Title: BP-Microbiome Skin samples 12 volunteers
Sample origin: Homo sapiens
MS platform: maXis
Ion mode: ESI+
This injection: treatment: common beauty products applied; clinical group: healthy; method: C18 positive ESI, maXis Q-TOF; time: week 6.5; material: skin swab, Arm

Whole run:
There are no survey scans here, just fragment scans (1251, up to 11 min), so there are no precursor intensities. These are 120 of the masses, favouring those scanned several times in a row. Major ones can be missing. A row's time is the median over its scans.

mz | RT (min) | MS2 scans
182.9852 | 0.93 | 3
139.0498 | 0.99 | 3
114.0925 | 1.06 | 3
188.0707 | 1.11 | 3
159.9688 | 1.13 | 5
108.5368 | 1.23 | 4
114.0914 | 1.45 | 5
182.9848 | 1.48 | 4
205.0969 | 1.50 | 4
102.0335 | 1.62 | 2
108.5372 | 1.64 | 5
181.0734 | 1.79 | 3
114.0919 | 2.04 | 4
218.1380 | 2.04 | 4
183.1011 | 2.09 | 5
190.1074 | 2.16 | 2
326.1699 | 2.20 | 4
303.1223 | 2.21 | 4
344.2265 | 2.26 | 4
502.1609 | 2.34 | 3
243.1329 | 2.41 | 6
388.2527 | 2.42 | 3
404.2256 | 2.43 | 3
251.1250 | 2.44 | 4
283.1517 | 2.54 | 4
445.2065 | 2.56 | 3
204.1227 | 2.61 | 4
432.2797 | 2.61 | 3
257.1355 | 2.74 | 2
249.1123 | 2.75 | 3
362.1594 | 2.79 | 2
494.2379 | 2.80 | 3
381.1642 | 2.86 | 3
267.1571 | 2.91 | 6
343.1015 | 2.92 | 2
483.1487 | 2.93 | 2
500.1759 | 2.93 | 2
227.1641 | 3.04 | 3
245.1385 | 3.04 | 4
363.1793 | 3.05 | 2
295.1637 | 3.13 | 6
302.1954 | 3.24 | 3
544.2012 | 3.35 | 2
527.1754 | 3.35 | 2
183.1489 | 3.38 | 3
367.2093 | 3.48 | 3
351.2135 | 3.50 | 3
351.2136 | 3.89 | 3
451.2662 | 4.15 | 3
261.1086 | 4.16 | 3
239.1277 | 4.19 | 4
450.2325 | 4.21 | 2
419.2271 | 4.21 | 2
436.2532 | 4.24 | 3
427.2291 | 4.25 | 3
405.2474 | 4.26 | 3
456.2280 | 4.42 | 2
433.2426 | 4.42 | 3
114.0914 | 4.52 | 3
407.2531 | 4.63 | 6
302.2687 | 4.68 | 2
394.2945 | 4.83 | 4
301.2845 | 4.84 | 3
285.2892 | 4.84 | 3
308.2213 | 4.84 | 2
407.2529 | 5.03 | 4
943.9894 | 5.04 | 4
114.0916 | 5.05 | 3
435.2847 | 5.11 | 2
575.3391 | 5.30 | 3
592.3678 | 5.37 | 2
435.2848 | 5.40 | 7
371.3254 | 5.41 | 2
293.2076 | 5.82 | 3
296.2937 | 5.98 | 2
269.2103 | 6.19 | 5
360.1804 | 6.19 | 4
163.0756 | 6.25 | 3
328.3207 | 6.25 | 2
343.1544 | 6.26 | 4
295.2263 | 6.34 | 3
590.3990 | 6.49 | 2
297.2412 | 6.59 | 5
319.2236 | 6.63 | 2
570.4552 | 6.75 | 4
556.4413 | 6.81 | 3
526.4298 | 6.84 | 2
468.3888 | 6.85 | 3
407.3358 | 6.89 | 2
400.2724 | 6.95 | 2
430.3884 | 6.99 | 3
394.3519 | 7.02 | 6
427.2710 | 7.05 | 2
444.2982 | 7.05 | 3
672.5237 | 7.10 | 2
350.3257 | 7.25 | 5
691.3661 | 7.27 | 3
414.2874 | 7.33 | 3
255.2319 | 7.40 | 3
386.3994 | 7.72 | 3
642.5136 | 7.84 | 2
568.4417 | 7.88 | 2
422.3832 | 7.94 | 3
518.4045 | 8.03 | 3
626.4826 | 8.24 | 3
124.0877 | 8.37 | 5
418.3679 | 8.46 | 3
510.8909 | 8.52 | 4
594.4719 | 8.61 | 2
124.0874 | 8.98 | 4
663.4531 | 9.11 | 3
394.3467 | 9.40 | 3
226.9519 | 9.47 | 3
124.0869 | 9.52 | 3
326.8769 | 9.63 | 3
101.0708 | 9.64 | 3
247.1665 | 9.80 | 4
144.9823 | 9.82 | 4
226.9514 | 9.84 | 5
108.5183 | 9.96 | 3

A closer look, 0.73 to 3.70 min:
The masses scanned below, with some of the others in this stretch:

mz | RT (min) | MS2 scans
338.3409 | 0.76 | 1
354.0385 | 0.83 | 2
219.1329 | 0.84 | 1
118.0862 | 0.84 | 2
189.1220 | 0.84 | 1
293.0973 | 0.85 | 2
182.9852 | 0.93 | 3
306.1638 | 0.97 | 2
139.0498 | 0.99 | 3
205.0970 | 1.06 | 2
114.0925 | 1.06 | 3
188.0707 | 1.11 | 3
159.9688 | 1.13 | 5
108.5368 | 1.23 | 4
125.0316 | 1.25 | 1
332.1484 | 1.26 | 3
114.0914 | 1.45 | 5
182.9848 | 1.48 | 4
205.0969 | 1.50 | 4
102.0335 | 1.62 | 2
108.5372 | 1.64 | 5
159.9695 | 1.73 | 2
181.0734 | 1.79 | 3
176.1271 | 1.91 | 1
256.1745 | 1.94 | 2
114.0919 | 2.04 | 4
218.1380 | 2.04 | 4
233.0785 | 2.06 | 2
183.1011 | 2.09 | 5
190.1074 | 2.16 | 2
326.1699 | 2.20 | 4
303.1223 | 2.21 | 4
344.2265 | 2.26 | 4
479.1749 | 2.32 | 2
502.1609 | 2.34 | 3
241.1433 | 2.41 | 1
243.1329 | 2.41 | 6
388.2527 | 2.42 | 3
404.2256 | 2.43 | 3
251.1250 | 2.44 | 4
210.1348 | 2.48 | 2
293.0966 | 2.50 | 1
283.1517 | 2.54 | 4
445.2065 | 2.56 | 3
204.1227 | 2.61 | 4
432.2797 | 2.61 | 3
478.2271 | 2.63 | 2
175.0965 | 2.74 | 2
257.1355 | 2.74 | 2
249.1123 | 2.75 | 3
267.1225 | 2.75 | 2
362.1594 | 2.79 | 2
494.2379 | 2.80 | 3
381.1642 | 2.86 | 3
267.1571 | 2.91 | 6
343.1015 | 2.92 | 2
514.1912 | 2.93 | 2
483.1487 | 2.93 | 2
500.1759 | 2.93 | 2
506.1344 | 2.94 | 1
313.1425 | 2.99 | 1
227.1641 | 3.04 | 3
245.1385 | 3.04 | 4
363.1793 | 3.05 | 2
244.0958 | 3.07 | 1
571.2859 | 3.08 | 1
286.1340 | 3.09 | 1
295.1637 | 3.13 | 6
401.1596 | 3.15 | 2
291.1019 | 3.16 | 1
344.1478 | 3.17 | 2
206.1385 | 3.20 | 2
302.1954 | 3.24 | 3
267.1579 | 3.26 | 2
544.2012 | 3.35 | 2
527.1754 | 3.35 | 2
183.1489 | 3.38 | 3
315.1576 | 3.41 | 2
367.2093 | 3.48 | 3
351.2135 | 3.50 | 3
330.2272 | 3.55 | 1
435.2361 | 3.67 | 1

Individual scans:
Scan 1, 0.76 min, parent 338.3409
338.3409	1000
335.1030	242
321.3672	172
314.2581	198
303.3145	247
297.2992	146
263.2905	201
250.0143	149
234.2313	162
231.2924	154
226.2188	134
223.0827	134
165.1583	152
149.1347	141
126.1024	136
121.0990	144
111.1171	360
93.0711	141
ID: Composition C22H44NO+; not identified further. A better scan would help confirm this. Some main peaks are unassigned, so the spectrum may be mixed.

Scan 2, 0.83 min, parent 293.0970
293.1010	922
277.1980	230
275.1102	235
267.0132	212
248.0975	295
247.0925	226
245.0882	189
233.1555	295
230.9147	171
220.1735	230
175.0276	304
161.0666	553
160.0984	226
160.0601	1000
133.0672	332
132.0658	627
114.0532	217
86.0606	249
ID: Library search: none. Formula: undetermined. Mass differences fit CH2O2 to 247.0925. By mass alone: 132.0658 C5H10NO3+, 86.0606 C4H8NO+.

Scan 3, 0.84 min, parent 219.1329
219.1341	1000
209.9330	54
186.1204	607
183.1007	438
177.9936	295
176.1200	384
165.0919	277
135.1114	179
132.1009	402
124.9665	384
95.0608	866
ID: Composition C9H19N2O4+; not identified further. A better scan would help confirm this.

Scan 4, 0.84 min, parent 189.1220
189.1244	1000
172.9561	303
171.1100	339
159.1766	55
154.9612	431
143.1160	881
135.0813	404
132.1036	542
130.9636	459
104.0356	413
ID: Composition C8H17N2O3+; not identified further. A better scan would help confirm this.

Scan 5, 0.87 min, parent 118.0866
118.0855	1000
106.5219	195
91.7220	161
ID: Best ion formula, uncertain: C5H12NO2+. A better scan would help confirm this.

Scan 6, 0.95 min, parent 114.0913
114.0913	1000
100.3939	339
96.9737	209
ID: Best ion formula, uncertain: C6H12NO+. A better scan would help confirm this.

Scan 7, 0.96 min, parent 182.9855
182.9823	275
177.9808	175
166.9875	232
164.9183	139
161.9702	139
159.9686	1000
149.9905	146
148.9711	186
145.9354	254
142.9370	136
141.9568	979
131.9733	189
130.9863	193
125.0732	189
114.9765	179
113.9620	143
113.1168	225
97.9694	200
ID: Likely inorganic or metal-containing ion. A better scan would help confirm this.

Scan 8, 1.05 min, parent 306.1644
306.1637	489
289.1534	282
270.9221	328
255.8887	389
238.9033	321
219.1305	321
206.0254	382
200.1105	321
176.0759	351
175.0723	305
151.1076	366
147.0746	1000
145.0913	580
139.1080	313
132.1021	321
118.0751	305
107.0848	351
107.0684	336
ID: Best ion formula, uncertain: C12H24N3O6+. A better scan would help confirm this. Some main peaks are unassigned, so the spectrum may be mixed.

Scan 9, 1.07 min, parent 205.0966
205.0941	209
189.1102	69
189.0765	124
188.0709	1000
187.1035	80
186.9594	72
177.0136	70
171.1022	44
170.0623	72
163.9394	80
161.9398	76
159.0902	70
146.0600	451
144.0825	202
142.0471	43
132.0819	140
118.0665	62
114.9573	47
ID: C11H13N2O2+; most likely C11H12N2O2 as [M+H]+. No structure assigned. A better scan would help confirm this.
Ranked candidates for C11H12N2O2 [M+H]+: 0.25 Tryptophan, NC(Cc1c[nH]c2ccccc12)C(=O)O; 0.03 2-(2-aminoethyl)-1H-indole-4-carboxylic acid, NCCc1cc2c(C(=O)O)cccc2[nH]1; 0.72 something else
Assigned peaks: 188.0709: C11H10NO2+; 159.0902: C10H11N2+; 146.0600: C9H8NO+; 132.0819: C9H10N+; 118.0665: C8H8N+

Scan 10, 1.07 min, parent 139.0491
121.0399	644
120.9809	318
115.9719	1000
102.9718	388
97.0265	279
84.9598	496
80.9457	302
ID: Composition C6H7N2O2+; not identified further. A better scan would help confirm this. Some main peaks are unassigned, so the spectrum may be mixed.

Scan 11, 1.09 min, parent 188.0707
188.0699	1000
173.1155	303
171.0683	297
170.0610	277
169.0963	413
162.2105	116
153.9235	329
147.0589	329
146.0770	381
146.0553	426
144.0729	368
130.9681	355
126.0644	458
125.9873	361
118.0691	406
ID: Appears at about the same time as scan 9, and together they fit one molecule, C11H12N2O2, as [M+H]+ there and [M+H-NH3]+ here. So this ion is probably C11H10NO2+.

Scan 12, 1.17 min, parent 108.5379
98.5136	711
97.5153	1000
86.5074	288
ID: Likely inorganic or metal-containing ion. A better scan would help confirm this.

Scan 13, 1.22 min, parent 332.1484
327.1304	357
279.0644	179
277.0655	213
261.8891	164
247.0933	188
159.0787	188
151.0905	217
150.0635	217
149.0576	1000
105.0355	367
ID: Best ion formula, uncertain: C18H22NO5+. A better scan would help confirm this. Some main peaks are unassigned, so the spectrum may be mixed.

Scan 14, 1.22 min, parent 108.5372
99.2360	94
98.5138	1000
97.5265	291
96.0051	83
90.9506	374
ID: Likely inorganic or metal-containing ion. A better scan would help confirm this.

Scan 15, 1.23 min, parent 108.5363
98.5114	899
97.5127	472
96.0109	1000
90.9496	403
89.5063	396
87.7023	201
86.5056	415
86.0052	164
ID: Likely inorganic or metal-containing ion. A better scan would help confirm this.

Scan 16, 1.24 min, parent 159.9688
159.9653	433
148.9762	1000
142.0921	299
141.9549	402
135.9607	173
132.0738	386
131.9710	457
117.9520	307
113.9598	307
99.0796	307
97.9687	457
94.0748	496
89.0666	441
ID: Best ion formula, uncertain: C4H2NO4S+. A better scan would help confirm this. Some main peaks are unassigned, so the spectrum may be mixed.

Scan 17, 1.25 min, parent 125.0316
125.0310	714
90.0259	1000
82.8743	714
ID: Best ion formula, uncertain: C3H6N2NaO2+. Another ion of the same compound would help confirm this.

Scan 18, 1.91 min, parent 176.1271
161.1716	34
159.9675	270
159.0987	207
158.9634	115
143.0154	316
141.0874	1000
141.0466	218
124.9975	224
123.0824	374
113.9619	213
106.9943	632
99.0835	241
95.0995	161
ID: Composition C8H18NO3+; not identified further. A better scan would help confirm this. Some main peaks are unassigned, so the spectrum may be mixed.

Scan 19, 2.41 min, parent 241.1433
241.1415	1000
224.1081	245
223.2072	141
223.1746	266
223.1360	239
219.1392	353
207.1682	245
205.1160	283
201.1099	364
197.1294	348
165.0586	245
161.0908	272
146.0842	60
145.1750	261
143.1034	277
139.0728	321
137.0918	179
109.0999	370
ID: Best ion formula, uncertain: C13H21O4+. This spectrum alone may not be enough to confirm it. Some main peaks are unassigned, so the spectrum may be mixed.

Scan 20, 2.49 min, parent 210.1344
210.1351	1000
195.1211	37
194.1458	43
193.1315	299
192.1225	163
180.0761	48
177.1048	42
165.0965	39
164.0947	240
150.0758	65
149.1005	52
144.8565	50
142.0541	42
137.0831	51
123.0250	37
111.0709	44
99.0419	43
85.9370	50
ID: [M+H]+ of C9H15N5O; best candidate, uncertain: minoxidil, N=c1nc(N2CCCCC2)cc(N)n1O.

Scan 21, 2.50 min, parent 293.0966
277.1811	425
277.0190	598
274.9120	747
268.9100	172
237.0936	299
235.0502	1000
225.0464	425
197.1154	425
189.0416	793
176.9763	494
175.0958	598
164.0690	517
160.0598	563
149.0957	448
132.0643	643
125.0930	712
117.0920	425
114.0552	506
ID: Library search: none. Formula: undetermined. By mass alone: 132.0643 C5H10NO3+, 114.0552 C5H8NO2+.

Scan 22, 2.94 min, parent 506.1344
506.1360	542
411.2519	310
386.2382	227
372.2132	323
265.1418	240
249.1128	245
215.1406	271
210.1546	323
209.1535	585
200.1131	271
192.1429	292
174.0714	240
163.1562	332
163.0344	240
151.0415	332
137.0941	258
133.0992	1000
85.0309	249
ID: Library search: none. Formula: undetermined. By mass alone: 163.1562 C6H19N4O+.

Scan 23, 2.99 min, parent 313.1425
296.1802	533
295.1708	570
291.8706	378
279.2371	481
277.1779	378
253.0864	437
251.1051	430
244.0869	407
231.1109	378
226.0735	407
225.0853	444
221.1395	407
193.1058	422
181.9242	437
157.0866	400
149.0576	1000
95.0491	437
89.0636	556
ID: Best ion formula, uncertain: C19H21O4+. This spectrum alone may not be enough to confirm it. Some main peaks are unassigned, so the spectrum may be mixed.

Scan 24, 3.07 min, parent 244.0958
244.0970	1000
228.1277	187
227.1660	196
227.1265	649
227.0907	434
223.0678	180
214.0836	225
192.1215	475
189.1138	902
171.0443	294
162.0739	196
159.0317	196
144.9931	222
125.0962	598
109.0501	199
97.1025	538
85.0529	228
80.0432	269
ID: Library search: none. Formula: undetermined. Mass differences fit CH2O to 214.0836. By mass alone: 97.1025 C7H13+.

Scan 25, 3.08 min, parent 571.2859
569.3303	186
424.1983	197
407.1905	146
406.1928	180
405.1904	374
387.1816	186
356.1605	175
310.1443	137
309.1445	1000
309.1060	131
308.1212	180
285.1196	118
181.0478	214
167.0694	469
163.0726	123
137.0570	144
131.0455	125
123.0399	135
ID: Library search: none. Formula candidates: C27H43N2O11+, score 0.18.

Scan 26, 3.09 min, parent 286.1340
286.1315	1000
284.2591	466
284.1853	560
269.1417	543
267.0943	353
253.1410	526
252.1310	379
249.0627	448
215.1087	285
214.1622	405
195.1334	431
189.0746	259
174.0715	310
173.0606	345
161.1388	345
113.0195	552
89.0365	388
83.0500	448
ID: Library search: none. Formula: undetermined. By mass alone: 161.1388 C6H17N4O+, 83.0500 C5H7O+.

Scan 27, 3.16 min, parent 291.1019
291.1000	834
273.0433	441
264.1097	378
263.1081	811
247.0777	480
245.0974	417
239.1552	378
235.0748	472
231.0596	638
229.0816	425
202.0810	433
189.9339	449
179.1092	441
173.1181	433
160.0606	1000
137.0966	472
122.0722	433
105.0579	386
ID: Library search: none. Formula: undetermined. Mass differences fit CO to 263.1081, CH2O2 to 245.0974.

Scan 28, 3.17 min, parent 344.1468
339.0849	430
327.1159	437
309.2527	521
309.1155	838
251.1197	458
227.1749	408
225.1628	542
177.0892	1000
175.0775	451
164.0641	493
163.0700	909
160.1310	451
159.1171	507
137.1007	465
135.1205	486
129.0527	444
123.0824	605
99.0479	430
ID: Best ion formula, uncertain: C19H22NO5+. A better scan would help confirm this. Some main peaks are unassigned, so the spectrum may be mixed.

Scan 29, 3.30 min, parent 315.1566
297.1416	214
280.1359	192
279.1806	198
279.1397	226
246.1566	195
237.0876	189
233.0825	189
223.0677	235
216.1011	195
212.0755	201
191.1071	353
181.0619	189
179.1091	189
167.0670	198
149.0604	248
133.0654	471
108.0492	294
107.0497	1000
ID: Composition C19H23O4+; not identified further. A better scan would help confirm this. Some main peaks are unassigned, so the spectrum may be mixed.

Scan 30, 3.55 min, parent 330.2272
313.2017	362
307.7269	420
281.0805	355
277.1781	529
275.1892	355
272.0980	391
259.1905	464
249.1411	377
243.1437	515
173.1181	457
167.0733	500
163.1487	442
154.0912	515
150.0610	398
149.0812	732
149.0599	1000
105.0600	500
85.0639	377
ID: Best ion formula, uncertain: C17H32NO5+. Some main peaks are unassigned, so the spectrum may be mixed.

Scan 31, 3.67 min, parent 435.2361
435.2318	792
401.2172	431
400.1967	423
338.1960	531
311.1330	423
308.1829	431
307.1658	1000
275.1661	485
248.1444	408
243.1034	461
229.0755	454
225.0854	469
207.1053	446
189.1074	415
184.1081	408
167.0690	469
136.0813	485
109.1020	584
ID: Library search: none. Formula: undetermined. Mass differences fit H2O + NH3 to 400.1967. By mass alone: 109.1020 C8H13+.

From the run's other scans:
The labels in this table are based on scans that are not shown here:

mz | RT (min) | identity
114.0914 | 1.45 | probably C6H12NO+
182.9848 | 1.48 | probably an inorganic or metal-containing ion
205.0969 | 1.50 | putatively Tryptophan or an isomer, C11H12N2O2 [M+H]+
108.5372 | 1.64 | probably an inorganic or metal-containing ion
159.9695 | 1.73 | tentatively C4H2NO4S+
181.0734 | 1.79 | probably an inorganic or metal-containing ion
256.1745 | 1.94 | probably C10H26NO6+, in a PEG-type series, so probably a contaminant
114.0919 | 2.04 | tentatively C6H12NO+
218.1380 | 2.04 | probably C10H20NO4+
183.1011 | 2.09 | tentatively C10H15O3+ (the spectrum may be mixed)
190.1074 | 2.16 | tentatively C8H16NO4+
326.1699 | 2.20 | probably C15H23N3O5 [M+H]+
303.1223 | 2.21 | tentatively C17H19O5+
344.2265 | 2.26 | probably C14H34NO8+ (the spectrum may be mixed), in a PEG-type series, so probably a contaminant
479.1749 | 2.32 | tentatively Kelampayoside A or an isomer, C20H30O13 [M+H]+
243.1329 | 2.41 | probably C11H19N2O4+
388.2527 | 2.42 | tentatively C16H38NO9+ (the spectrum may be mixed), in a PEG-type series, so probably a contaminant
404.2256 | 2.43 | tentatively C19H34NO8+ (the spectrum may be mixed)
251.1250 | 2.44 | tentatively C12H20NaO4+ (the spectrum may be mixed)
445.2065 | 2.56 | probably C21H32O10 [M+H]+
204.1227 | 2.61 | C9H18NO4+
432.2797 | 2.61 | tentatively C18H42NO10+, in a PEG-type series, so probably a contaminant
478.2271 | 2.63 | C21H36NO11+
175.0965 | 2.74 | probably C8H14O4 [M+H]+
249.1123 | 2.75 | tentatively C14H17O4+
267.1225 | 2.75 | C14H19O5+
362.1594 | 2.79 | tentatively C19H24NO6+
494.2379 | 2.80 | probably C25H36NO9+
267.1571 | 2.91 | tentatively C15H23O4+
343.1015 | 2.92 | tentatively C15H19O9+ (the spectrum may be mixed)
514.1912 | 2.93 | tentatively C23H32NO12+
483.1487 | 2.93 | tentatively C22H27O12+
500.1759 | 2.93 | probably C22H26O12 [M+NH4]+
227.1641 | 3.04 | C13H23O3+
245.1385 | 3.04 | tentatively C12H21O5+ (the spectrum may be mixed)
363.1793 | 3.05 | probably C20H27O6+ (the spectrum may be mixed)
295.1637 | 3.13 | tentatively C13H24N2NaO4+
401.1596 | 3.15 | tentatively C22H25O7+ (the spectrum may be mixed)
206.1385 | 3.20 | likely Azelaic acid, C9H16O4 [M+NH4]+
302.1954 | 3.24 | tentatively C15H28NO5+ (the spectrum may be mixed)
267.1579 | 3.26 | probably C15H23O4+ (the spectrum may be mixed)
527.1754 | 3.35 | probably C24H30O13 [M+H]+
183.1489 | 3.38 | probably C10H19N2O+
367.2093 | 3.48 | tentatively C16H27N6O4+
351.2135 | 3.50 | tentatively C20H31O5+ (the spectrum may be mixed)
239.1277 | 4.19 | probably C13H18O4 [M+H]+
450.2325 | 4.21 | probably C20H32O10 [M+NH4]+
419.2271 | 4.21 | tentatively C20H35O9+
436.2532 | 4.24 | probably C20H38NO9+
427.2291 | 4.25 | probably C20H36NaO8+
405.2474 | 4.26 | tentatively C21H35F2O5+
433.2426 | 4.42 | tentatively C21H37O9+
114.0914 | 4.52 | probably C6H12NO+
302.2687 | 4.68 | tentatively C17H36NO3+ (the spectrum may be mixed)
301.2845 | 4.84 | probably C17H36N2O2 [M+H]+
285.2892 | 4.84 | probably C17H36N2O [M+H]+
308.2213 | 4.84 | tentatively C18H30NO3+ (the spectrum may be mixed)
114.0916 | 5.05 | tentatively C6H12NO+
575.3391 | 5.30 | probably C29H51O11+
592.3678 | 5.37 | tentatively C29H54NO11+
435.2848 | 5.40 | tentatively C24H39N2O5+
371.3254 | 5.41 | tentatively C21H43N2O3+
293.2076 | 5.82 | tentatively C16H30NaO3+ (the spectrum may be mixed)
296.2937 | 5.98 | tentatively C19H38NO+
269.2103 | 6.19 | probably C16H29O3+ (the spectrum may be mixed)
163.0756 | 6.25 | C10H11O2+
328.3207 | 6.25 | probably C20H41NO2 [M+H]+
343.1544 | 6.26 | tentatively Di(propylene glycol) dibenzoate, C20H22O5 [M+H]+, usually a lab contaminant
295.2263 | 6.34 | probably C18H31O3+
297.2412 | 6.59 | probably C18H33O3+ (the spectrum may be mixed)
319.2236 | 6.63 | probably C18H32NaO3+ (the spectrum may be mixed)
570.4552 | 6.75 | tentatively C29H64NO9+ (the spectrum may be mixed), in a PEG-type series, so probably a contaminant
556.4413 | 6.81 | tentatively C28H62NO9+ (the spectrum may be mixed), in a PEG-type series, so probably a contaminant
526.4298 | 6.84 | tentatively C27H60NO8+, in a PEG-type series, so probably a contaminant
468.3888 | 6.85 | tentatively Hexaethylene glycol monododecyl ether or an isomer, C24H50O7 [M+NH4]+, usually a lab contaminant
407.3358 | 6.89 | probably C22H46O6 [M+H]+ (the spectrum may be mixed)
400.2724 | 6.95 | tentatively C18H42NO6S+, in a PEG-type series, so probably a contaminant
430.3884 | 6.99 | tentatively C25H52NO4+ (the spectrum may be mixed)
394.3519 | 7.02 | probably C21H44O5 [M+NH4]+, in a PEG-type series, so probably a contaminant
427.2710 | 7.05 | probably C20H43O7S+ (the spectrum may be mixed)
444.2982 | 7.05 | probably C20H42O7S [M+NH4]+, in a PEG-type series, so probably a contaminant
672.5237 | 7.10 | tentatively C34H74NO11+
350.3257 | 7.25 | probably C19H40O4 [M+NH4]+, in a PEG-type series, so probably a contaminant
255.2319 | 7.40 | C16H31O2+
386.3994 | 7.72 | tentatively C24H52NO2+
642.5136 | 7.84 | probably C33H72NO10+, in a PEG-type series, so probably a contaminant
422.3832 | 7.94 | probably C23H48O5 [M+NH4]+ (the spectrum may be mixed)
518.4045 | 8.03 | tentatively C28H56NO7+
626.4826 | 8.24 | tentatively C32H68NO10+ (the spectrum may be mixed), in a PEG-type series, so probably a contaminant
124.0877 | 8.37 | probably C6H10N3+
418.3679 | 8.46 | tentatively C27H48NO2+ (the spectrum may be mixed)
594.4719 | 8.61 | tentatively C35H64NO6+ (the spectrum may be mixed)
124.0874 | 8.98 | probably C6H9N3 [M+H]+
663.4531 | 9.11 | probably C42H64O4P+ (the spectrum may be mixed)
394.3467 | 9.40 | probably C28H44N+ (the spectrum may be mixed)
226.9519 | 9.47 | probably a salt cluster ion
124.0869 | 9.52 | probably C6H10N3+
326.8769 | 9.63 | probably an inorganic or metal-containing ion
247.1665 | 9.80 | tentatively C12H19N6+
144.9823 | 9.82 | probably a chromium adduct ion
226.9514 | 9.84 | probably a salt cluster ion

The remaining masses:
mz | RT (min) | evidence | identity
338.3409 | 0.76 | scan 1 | probably C22H44NO+ (the spectrum may be mixed)
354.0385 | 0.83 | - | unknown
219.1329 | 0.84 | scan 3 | probably C9H19N2O4+
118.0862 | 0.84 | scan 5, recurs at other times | tentatively C5H12NO2+ (perhaps background, or a peak's tail)
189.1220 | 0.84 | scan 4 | probably C8H17N2O3+
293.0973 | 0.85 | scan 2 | unknown
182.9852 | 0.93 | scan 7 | probably an inorganic or metal-containing ion
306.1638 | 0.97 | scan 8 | tentatively C12H24N3O6+ (the spectrum may be mixed)
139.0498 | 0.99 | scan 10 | probably C6H7N2O2+ (the spectrum may be mixed)
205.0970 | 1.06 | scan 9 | probably C11H12N2O2 [M+H]+
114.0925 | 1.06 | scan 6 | tentatively C6H12NO+
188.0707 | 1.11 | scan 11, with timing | probably [M+H-NH3]+ of the molecule that gives 205.0970 (C11H12N2O2)
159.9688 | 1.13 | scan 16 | tentatively C4H2NO4S+ (the spectrum may be mixed)
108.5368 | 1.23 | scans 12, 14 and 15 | probably an inorganic or metal-containing ion
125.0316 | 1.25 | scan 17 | tentatively C3H6N2NaO2+
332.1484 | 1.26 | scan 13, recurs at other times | tentatively C18H22NO5+ (the spectrum may be mixed) (perhaps background, or a peak's tail)
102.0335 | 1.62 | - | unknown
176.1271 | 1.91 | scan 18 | probably C8H18NO3+ (the spectrum may be mixed)
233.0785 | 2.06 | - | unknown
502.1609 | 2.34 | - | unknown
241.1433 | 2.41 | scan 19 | tentatively C13H21O4+ (the spectrum may be mixed)
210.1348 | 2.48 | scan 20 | tentatively minoxidil, C9H15N5O [M+H]+
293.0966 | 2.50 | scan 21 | unknown
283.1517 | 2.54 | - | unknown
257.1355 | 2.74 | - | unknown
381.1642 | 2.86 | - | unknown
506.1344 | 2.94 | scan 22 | unknown
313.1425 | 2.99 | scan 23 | tentatively C19H21O4+ (the spectrum may be mixed)
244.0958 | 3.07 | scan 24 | unknown
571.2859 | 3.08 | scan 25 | unknown
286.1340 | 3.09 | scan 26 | unknown
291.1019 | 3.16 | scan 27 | unknown
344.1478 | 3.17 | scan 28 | tentatively C19H22NO5+ (the spectrum may be mixed)
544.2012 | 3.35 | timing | probably [M+NH4]+ of the molecule that gives 527.1754 (C24H30O13)
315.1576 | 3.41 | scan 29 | probably C19H23O4+ (the spectrum may be mixed)
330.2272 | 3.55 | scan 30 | tentatively C17H32NO5+ (the spectrum may be mixed)
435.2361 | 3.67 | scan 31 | unknown
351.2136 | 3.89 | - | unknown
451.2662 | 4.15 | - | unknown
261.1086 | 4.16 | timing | probably [M+Na]+ of the molecule that gives 239.1277 (C13H18O4)
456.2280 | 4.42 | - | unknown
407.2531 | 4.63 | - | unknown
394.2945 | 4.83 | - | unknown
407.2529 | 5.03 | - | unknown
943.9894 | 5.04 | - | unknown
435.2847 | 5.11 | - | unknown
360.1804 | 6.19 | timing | probably [M+NH4]+ of the molecule that gives 343.1544 (tentatively Di(propylene glycol) dibenzoate), usually a lab contaminant
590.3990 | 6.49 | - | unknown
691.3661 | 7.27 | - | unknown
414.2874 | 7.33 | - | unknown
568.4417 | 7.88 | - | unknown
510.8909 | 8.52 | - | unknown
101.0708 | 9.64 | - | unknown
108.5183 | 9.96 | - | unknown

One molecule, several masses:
- At 1.06 min, 2 masses probably come from one molecule, C11H12N2O2: 205.0970 [M+H]+ and 188.0707 [M+H-NH3]+.
- At 3.35 min, 2 masses probably come from one molecule, C24H30O13: 527.1754 [M+H]+ and 544.2012 [M+NH4]+.
- At 4.19 min, 2 masses probably come from one molecule, C13H18O4: 239.1277 [M+H]+ and 261.1086 [M+Na]+.
- At 6.26 min, 2 masses probably come from one molecule, tentatively Di(propylene glycol) dibenzoate (C20H22O5), usually a lab contaminant: 343.1544 [M+H]+ and 360.1804 [M+NH4]+.